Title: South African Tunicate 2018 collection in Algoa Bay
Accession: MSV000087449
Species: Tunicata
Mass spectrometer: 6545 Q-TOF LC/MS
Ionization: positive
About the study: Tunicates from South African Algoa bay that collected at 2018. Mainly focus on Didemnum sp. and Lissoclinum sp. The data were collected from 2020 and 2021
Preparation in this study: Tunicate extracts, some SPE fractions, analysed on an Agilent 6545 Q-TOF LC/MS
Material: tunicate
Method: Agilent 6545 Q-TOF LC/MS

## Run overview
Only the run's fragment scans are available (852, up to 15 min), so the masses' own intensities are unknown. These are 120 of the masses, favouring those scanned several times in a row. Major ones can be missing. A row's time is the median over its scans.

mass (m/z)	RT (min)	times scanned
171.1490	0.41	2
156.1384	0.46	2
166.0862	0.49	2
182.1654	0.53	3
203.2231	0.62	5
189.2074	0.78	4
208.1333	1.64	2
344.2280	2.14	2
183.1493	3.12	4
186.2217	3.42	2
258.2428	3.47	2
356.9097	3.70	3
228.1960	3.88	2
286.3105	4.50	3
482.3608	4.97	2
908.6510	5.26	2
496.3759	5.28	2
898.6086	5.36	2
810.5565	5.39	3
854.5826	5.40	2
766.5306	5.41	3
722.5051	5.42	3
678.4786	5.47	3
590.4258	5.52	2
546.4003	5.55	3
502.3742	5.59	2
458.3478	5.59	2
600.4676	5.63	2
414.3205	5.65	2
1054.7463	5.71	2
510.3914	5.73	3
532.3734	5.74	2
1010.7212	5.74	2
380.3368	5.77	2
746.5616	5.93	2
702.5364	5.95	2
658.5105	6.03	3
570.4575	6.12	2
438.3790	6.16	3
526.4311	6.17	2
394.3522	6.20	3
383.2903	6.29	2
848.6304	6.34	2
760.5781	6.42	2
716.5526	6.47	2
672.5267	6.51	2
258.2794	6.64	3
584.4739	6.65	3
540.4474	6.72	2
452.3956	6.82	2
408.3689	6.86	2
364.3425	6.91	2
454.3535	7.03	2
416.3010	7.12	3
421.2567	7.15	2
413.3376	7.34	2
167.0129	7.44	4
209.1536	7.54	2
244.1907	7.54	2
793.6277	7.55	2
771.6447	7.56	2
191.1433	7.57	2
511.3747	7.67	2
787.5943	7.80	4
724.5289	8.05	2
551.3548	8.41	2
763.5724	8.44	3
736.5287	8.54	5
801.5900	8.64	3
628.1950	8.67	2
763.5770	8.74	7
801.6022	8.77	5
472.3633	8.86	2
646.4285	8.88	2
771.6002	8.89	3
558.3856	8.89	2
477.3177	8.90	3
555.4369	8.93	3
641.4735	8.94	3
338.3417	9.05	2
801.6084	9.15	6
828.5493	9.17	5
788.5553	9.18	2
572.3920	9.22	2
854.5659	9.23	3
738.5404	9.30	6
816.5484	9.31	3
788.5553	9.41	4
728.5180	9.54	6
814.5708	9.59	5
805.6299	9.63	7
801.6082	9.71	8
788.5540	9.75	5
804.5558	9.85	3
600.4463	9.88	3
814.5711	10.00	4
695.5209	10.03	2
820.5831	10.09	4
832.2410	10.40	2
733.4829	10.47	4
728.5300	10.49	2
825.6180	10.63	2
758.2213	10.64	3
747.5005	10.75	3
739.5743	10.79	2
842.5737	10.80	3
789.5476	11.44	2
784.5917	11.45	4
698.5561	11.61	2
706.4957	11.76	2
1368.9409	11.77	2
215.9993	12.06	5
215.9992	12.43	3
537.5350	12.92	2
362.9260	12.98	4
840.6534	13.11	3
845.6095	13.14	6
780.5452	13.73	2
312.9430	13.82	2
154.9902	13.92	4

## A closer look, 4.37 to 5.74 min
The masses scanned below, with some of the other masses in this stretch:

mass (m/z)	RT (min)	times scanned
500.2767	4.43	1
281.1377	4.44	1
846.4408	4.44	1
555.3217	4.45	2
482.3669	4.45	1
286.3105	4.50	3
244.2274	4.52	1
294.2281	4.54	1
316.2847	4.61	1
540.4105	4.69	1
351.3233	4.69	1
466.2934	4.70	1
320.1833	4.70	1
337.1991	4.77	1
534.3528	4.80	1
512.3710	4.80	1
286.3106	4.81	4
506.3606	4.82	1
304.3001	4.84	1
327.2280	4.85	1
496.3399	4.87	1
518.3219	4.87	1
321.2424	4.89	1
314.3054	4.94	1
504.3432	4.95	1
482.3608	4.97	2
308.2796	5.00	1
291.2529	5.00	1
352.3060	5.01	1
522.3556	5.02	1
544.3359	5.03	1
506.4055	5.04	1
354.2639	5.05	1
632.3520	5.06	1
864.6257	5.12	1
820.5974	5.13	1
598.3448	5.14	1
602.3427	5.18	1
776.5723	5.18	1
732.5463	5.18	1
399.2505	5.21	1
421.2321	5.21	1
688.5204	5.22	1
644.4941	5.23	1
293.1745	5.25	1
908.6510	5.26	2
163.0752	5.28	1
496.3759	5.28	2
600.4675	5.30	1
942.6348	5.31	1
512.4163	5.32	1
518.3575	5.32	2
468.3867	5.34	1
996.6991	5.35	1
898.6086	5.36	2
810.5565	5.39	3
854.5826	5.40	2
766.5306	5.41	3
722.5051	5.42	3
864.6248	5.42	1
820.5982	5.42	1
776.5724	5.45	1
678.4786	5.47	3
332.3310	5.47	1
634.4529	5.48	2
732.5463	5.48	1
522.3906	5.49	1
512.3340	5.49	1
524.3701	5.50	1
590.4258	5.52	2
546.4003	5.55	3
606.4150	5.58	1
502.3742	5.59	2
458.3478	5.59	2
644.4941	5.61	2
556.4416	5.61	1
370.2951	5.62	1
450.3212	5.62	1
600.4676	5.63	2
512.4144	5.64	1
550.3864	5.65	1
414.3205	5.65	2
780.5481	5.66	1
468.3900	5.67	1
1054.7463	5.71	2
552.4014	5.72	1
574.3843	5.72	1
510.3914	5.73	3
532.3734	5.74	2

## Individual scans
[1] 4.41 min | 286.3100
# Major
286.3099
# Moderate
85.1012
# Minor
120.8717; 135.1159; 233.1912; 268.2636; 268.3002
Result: Neutral losses: H2O to 268.3002. C18H40NO+; most likely C18H39NO as [M+H]+. No structure assigned. This scan alone may not settle the call.
Chance of each structure for C18H39NO [M+H]+:
- 2-(ethylamino)hexadecan-1-ol, CCCCCCCCCCCCCCC(CO)NCC, p=0.25
- not listed, p=0.75

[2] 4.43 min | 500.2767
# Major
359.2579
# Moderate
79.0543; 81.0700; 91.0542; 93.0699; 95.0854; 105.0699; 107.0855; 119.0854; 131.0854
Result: LPE 20:5, C25H42NO7P, [M+H]+; lysophosphatidylethanolamine by its class-specific fragments. Double-bond position and branching are not determined.

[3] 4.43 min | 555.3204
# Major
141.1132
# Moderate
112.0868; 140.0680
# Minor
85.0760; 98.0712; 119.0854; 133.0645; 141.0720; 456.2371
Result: By mass alone: 141.1132 C6H13N4+, 119.0854 C9H11+, 112.0868 C5H10N3+, 98.0712 C4H8N3+, 85.0760 C4H9N2+.

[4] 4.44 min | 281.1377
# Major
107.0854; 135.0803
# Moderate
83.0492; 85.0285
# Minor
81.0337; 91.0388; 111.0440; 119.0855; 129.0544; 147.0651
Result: Composition C15H21O5+; not identified further.
Chance of each structure for C15H22O6 [M+H-H2O]+:
- Cc1ccc(C2OC(CO)C(O)C(C(O)CO)O2)cc1C, p=0.09
- Cc1ccc(C2OCC(O)C(C(O)C(O)CO)O2)c(C)c1, p=0.05
- not listed, p=0.86

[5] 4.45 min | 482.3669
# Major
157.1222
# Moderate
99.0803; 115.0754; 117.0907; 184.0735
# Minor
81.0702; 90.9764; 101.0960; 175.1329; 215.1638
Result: C24H52NO8+; most likely C24H48O8 as [M+NH4]+. No structure assigned.
Chance of each structure for C24H48O8 [M+NH4]+:
- C=CCOCC(C)OCC(C)OCC(C)OCC(C)OCC(C)OCC(C)OCC(C)O (in silico), p=0.16
- 1,5,9,13,17,21,25,29-octaoxacyclodotriacontane, C1COCCCOCCCOCCCOCCCOCCCOCCCOCCCOC1, p=0.05
- CCC(C)(C)C(=O)OCCCOCCCOCCCOCCCOCCCOCCCO, p=0.05
- not listed, p=0.74

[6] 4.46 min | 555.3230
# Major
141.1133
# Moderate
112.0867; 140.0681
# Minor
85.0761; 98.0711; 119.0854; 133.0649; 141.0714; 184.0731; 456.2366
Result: By mass alone: 141.1133 C6H13N4+, 119.0854 C9H11+, 112.0867 C5H10N3+, 98.0711 C4H8N3+.

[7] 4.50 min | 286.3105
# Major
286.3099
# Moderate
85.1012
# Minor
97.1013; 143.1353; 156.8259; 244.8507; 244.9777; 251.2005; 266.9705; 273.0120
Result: Ion formula probably C18H40NO+.

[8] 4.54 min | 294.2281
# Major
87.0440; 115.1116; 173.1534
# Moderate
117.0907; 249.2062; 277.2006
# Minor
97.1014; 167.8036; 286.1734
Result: C14H32NO5+; most likely C14H28O5 as [M+NH4]+. No structure assigned.
Chance of each structure for C14H28O5 [M+NH4]+:
- 2-[2-(2-butoxypropoxy)propoxy]propyl formate, CCCCOC(C)COC(C)COC(C)COC=O, p=0.09
- CCCCOCC(C)OCC(C)OCC(C)OC=O (in silico), p=0.07
- CCCCOCCCOCCCOCCCOC=O (in silico), p=0.03
- 2-[2-(2-butan-2-yloxypropoxy)propoxy]propyl formate, CCC(C)OC(C)COC(C)COC(C)COC=O, p=0.03
- not listed, p=0.78

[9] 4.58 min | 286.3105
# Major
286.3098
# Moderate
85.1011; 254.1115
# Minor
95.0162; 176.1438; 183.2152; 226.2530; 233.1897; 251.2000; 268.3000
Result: Neutral losses: H2O to 268.3000. Composition C18H40NO+; not identified further.

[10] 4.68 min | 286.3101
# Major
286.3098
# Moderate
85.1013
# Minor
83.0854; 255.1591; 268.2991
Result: Neutral losses: H2O to 268.2991. C18H40NO+; most likely C18H39NO as [M+H]+. No structure assigned.

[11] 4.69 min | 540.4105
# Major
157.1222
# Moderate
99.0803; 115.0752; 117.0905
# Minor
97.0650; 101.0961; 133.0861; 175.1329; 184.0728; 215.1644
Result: C27H58NO9+; most likely C27H54O9 as [M+NH4]+. No structure assigned.
Chance of each structure for C27H54O9 [M+NH4]+:
- C=CCOCC(C)OCC(C)OCC(C)OCC(C)OCC(C)OCC(C)OCC(C)OCC(C)O (in silico), p=0.20
- not listed, p=0.80

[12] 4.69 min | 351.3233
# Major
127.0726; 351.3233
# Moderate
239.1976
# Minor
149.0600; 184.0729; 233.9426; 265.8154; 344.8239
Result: C19H39N6+; most likely C19H38N6 as [M+H]+. No structure assigned. This scan alone may not settle the call.
Chance of each structure for C19H38N6 [M+H]+:
- CC(C)(C)CC(C)(C)Nc1nc(N)nc(NC(C)(C)CC(C)(C)C)n1 (in silico), p=0.11
- 2-N,4-N-bis(2-ethylhexyl)-1,3,5-triazine-2,4,6-triamine, CCCCC(CC)CNc1nc(N)nc(NCC(CC)CCCC)n1, p=0.03
- not listed, p=0.86

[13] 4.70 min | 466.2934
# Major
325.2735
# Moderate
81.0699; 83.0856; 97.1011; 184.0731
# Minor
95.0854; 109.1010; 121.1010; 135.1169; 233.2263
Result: Composition C22H45NO7P+; not identified further. Class: Glycerophospholipids.

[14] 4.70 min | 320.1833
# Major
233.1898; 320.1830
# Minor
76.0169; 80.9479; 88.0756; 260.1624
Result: Ion formula probably C16H27NNaO4+.

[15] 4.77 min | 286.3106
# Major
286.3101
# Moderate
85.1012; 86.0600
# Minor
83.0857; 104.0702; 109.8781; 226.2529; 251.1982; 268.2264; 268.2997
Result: Composition C18H40NO+; not identified further.

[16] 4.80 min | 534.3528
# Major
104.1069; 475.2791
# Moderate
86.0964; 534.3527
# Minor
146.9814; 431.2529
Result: C25H54NNaO7P+; most likely C25H54NO7P as [M+Na]+. No structure assigned. Class: Glycerophospholipids.

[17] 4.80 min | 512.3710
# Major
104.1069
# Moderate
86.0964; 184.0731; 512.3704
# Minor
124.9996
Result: Appears at about the same time as scan 16, and the two masses fit one molecule, C25H54NO7P, as [M+Na]+ there and [M+H]+ here. That would make the ion C25H55NO7P+.

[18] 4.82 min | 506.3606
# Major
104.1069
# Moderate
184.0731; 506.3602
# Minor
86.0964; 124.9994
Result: Probably LPC O-18:2, C26H52NO6P, as [M+H]+.

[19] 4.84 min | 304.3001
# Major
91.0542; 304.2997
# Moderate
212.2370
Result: Benzododecinium, CCCCCCCCCCCC[N+](C)(C)Cc1ccccc1 or a close isomer (C21H38N, [M]+). Class: Benzene and substituted derivatives.

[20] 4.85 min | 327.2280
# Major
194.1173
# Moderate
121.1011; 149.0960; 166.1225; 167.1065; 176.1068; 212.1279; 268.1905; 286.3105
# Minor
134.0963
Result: C17H31N2O4+; most likely C17H27NO4 as [M+NH4]+. No structure assigned.

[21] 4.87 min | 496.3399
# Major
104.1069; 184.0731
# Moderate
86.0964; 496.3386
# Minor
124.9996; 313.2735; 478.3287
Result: Fragments are those of a lysophosphatidylcholine. Mass fits LPC 16:0, C24H50NO7P, as [M+H]+.

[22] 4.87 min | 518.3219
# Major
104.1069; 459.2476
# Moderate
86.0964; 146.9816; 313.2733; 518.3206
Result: Elutes with scan 21, and together they fit one molecule, C24H50NO7P, as [M+H]+ there and [M+Na]+ here. Lipid LPC 16:0 (C24H50NO7P, [M+Na]+), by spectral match. The spectrum gives chain length, not branching or attachment site. Compound class: lysophosphatidylcholine.

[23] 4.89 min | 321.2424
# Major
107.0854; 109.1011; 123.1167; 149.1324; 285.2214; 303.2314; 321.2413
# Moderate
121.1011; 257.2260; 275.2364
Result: Composition C20H33O3+; not identified further.

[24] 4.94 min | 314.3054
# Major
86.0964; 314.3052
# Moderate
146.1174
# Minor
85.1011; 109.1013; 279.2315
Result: Ion formula probably C19H40NO2+.
Chance of each structure for C19H39NO2 [M+H]+:
- dodecyl 3-(diethylamino)propanoate, CCCCCCCCCCCCOC(=O)CCN(CC)CC, p=0.25
- not listed, p=0.75

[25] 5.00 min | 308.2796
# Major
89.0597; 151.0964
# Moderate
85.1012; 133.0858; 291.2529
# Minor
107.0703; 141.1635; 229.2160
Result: Neutral losses: NH3 to 291.2529. Tentatively 2-[2-(2-decoxyethoxy)ethoxy]ethanol, CCCCCCCCCCOCCOCCOCCO or a related isomer (C16H34O4, [M+NH4]+). Class: Organooxygen compounds.

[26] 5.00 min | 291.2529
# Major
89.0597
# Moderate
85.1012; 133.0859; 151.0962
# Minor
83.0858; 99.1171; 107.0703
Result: Appears at about the same time as scan 25, and the two masses fit one molecule, C16H34O4, as [M+NH4]+ there and [M+H]+ here. The ion is then C16H35O4+.

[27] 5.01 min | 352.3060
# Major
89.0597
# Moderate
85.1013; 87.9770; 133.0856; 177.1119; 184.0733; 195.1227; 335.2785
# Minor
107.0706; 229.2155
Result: C18H42NO5+; most likely C18H38O5 as [M+NH4]+. No structure assigned. Class: Organooxygen compounds.
Chance of each structure for C18H38O5 [M+NH4]+:
- 2-[2-[2-(2-decoxyethoxy)ethoxy]ethoxy]ethanol, CCCCCCCCCCOCCOCCOCCOCCO, p=0.37
- 2-[2-[2-[2-(8-methylnonoxy)ethoxy]ethoxy]ethoxy]ethanol, CC(C)CCCCCCCOCCOCCOCCOCCO, p=0.05
- not listed, p=0.58

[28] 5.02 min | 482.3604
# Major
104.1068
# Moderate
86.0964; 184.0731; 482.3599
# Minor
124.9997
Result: Probably LPC O-16:0, C24H52NO6P, as [M+H]+.

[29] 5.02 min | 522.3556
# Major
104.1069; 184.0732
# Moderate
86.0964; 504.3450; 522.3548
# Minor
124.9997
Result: LPC 18:1, C26H52NO7P, [M+H]+; lysophosphatidylcholine by its class-specific fragments. Double-bond position and branching are not determined.

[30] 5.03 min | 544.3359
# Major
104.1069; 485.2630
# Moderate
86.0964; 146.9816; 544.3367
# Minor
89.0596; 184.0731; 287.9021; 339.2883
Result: Appears at about the same time as scan 29, and together they fit one molecule, C26H52NO7P, as [M+H]+ there and [M+Na]+ here. Lipid LPC 18:1 (C26H52NO7P, [M+Na]+), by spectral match. (lysophosphatidylcholine)

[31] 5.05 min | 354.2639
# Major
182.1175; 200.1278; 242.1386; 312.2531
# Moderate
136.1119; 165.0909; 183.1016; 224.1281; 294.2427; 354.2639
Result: Composition C20H36NO4+; not identified further.

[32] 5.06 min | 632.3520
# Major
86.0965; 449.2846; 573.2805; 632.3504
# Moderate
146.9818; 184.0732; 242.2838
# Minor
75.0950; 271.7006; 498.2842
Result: Composition C29H56NNaO10P+; not identified further. Class: Glycerophospholipids.

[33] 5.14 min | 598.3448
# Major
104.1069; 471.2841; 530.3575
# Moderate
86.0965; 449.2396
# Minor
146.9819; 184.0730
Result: By mass alone: 104.1069 C5H14NO+, 86.0965 C5H12N+.

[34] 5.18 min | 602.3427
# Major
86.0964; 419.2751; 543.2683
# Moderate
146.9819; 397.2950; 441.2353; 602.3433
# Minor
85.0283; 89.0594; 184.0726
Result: Neutral losses: C3H9N to 543.2683. A weak lead: PC 20:1;O, C28H54NO9P, [M+Na]+.

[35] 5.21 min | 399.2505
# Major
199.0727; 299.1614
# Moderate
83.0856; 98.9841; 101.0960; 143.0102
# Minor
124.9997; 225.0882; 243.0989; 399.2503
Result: [M+H]+, C18H39O7P, CCCCOCCOP(=O)(OCCOCCCC)OCCOCCCC, Tri(butoxyethyl)phosphate [level 2] Stereochemistry is not determined. Compound class: Organic acids and derivatives / Organic phosphoric acids and derivatives.

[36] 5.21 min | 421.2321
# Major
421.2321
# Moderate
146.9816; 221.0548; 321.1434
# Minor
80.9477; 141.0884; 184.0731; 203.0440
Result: Appears at about the same time as scan 35, and the two masses fit one molecule, C18H39O7P, as [M+H]+ there and [M+Na]+ here. That would make the ion C18H39NaO7P+.
Chance of each structure for C18H39O7P [M+Na]+:
- Tri(butoxyethyl)phosphate, CCCCOCCOP(=O)(OCCOCCCC)OCCOCCCC, p=0.17
- not listed, p=0.83

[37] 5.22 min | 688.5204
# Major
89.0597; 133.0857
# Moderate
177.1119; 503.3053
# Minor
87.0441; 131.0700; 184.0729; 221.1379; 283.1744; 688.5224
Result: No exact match. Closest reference: Polidocanol, CCCCCCCCCCCCOCCOCCOCCOCCOCCOCCOCCOCCOCCO ([M+NH4]+ 600.4681), shifted by +88.0524 (+C4H8O2). 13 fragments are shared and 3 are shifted. Ion C34H74NO12+, neutral C34H70O12. The scaffold is a hypothesis.

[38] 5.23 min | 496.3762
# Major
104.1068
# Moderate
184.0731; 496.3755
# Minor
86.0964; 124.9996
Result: Probably LPC O-17:0, C25H54NO6P, as [M+H]+.

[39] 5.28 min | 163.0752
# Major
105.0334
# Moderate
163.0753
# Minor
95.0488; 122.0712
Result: C10H11O2+; most likely C10H10O2 as [M+H]+. No structure assigned.
Chance of each structure for C10H10O2 [M+H]+:
- Allyl benzoate, C=CCOC(=O)c1ccccc1, p=0.33
- Benzoylacetone, CC(=O)CC(=O)c1ccccc1, p=0.18
- 1-(7-methoxycyclohepta-1,3,4,6-tetraen-1-yl)ethanone, COC1=CC=C=CC=C1C(C)=O, p=0.08
- not listed, p=0.41

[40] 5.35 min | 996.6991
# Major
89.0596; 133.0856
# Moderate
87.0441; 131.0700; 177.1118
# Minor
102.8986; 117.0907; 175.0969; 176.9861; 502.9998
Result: C48H102NO19+; most likely C48H98O19 as [M+NH4]+. No structure assigned.

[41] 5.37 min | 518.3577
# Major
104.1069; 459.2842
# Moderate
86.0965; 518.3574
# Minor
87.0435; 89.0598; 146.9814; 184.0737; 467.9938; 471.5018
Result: Elutes with scan 38, and the two masses fit one molecule, C25H54NO6P, as [M+H]+ there and [M+Na]+ here. Neutral losses: C3H9N to 459.2842. Probably LPC O-17:0, C25H54NO6P, as [M+Na]+.

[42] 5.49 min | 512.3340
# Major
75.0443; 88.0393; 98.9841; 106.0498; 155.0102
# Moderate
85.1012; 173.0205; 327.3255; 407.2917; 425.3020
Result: A weak lead: LPS O-18:0, C24H50NO8P, [M+H]+. Another ion of the same compound would help confirm this.

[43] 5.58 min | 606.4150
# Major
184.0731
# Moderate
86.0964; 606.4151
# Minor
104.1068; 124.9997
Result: Probably PC 23:1, C31H60NO8P, as [M+H]+.

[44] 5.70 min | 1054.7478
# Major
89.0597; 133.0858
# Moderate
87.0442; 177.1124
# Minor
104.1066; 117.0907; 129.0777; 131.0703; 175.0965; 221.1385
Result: Ion formula probably C51H108NO20+.
Chance of each structure for C51H104O20 [M+NH4]+:
- CCCCCCCCCCCCCOCCOCCOCCOCCOCCOCCOCCOCCOCCOCCOCCOCCOCCOCCOCCOCCOCCOCCOCCO, p=0.24
- CC(C)CCCCCCCCCCOCCOCCOCCOCCOCCOCCOCCOCCOCCOCCOCCOCCOCCOCCOCCOCCOCCOCCOCCO, p=0.05
- not listed, p=0.71

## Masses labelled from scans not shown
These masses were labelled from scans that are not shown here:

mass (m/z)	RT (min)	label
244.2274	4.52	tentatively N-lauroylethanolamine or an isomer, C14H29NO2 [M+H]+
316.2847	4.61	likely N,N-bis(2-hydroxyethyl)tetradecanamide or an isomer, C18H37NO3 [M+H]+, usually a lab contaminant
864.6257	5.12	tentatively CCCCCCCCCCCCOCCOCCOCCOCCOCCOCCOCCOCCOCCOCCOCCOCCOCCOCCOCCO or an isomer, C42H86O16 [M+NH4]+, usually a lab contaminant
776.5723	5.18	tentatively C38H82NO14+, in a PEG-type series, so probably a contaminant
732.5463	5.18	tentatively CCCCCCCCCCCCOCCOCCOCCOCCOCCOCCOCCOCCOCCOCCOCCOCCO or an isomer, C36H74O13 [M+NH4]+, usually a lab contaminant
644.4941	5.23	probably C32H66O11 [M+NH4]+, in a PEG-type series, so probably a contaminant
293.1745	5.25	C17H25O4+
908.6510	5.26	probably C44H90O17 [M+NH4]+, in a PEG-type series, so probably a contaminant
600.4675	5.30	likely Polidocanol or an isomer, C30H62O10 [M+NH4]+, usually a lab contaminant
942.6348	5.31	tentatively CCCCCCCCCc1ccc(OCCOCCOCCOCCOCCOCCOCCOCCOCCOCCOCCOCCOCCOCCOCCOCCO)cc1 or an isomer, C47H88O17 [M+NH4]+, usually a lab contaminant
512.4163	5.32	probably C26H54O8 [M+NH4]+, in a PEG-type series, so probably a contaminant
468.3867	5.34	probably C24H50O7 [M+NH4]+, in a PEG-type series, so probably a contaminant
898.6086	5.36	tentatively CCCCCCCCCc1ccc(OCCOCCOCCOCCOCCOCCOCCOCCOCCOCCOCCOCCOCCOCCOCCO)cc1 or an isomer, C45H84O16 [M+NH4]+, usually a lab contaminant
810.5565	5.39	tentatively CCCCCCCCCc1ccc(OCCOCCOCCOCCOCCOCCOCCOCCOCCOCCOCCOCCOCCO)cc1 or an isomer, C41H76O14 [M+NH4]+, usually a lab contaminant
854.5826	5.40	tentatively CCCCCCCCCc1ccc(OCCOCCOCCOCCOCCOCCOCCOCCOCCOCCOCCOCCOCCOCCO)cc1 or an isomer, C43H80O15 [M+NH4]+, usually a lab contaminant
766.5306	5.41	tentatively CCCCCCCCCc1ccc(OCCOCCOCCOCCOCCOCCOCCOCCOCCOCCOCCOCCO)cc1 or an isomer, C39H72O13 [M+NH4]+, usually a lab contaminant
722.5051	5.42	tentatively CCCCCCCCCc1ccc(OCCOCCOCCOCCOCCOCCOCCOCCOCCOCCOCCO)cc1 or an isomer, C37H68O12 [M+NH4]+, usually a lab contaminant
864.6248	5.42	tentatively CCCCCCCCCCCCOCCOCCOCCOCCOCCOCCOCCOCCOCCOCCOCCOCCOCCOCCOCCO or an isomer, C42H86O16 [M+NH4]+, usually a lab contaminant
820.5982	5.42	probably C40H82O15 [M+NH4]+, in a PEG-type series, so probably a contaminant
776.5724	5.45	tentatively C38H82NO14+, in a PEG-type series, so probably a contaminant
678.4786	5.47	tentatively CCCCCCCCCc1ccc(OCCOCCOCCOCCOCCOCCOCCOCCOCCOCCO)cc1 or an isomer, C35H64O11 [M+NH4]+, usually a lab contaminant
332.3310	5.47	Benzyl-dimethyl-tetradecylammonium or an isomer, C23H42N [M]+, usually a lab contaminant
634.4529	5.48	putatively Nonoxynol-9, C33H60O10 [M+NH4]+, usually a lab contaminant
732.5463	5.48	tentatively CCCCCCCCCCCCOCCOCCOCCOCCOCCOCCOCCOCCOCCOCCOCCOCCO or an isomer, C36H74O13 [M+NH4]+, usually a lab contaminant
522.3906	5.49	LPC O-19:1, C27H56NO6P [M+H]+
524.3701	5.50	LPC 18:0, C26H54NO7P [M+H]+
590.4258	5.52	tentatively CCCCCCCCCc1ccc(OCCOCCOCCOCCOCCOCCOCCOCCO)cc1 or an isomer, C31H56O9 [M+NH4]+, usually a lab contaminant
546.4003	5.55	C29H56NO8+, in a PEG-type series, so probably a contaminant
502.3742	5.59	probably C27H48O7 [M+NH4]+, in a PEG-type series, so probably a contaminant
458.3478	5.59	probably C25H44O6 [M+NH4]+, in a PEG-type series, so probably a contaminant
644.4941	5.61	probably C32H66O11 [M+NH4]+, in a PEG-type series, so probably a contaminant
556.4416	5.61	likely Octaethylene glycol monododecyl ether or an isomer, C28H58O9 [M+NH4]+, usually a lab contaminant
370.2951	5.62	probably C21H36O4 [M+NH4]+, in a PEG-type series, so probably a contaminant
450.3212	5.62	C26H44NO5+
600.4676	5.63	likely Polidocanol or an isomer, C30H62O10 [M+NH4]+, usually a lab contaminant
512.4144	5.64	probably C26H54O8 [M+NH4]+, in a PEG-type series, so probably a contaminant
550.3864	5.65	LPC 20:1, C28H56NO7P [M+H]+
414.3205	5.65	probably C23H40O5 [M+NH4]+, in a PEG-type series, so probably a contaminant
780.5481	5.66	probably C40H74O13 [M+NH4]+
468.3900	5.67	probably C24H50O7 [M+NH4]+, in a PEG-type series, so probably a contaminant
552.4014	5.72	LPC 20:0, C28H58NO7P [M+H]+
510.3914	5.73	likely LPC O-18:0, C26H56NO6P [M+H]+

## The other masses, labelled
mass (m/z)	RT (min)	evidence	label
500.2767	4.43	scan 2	LPE 20:5, C25H42NO7P [M+H]+
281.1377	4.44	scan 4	C15H21O5+
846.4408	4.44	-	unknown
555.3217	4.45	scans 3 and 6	unknown
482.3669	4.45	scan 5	probably C24H48O8 [M+NH4]+
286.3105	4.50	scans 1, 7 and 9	probably C18H39NO [M+H]+
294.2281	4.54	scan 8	probably C14H28O5 [M+NH4]+
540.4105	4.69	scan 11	probably C27H54O9 [M+NH4]+
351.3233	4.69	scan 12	probably C19H38N6 [M+H]+
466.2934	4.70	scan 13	C22H45NO7P+
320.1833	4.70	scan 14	tentatively C16H27NNaO4+
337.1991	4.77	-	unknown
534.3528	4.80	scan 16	probably C25H54NO7P [M+Na]+
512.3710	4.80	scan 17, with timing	probably [M+H]+ of the molecule that gives 534.3528 (C25H54NO7P)
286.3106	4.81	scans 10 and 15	probably C18H39NO [M+H]+
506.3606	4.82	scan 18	likely LPC O-18:2, C26H52NO6P [M+H]+
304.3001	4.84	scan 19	Benzododecinium or an isomer, C21H38N [M]+, usually a lab contaminant
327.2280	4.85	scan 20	probably C17H27NO4 [M+NH4]+
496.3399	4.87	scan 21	LPC 16:0, C24H50NO7P [M+H]+
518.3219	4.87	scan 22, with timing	probably [M+Na]+ of the molecule that gives 496.3399 (LPC 16:0)
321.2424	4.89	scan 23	C20H33O3+
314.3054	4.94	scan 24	tentatively C19H40NO2+
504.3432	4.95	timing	probably [M+Na]+ of the molecule that gives 482.3608 (likely LPC O-16:0)
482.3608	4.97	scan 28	likely LPC O-16:0, C24H52NO6P [M+H]+
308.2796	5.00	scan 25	tentatively 2-[2-(2-decoxyethoxy)ethoxy]ethanol or an isomer, C16H34O4 [M+NH4]+, usually a lab contaminant
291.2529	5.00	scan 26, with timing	probably [M+H]+ of the molecule that gives 308.2796 (tentatively 2-[2-(2-decoxyethoxy)ethoxy]ethanol or an isomer), usually a lab contaminant
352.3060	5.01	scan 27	probably C18H38O5 [M+NH4]+
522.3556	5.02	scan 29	LPC 18:1, C26H52NO7P [M+H]+
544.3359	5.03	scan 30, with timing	probably [M+Na]+ of the molecule that gives 522.3556 (LPC 18:1)
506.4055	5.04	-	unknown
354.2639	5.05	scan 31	C20H36NO4+
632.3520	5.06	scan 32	C29H56NNaO10P+
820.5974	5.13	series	probably a PEG-type polymer or detergent, one of a series with steps of C2H4O
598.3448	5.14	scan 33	unknown
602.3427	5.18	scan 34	tentatively PC 20:1;O, C28H54NO9P [M+Na]+
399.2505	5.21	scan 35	putatively Tri(butoxyethyl)phosphate, C18H39O7P [M+H]+, usually a lab contaminant
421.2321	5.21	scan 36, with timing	probably [M+Na]+ of the molecule that gives 399.2505 (putatively Tri(butoxyethyl)phosphate), usually a lab contaminant
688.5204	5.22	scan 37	probably C34H70O12 [M+NH4]+, in a PEG-type series, so probably a contaminant
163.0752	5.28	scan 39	probably C10H10O2 [M+H]+
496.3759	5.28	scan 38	likely LPC O-17:0, C25H54NO6P [M+H]+
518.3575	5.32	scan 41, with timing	probably [M+Na]+ of the molecule that gives 496.3759 (likely LPC O-17:0)
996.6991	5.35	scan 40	probably C48H98O19 [M+NH4]+
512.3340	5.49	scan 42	tentatively LPS O-18:0, C24H50NO8P [M+H]+
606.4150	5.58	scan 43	likely PC 23:1, C31H60NO8P [M+H]+
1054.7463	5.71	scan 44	tentatively C51H108NO20+, in a PEG-type series, so probably a contaminant
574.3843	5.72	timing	probably [M+Na]+ of the molecule that gives 552.4014 (LPC 20:0)
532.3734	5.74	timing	probably [M+Na]+ of the molecule that gives 510.3914 (likely LPC O-18:0)

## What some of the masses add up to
- At 4.80 min, 2 masses probably come from one molecule, C25H54NO7P: 534.3528 [M+Na]+ and 512.3710 [M+H]+.
- At 4.87 min, 2 masses probably come from one molecule, LPC 16:0 (C24H50NO7P): 496.3399 [M+H]+ and 518.3219 [M+Na]+.
- At 4.97 min, 2 masses probably come from one molecule, likely LPC O-16:0 (C24H52NO6P): 482.3608 [M+H]+ and 504.3432 [M+Na]+.
- At 5.00 min, 2 masses probably come from one molecule, tentatively 2-[2-(2-decoxyethoxy)ethoxy]ethanol or an isomer (C16H34O4), usually a lab contaminant: 308.2796 [M+NH4]+ and 291.2529 [M+H]+.
- At 5.02 min, 2 masses probably come from one molecule, LPC 18:1 (C26H52NO7P): 522.3556 [M+H]+ and 544.3359 [M+Na]+.
- At 5.21 min, 2 masses probably come from one molecule, putatively Tri(butoxyethyl)phosphate (C18H39O7P), usually a lab contaminant: 399.2505 [M+H]+ and 421.2321 [M+Na]+.
- At 5.28 min, 2 masses probably come from one molecule, likely LPC O-17:0 (C25H54NO6P): 496.3759 [M+H]+ and 518.3575 [M+Na]+.
- At 5.72 min, 2 masses probably come from one molecule, LPC 20:0 (C28H58NO7P): 552.4014 [M+H]+ and 574.3843 [M+Na]+.
- At 5.73 min, 2 masses probably come from one molecule, likely LPC O-18:0 (C26H56NO6P): 510.3914 [M+H]+ and 532.3734 [M+Na]+.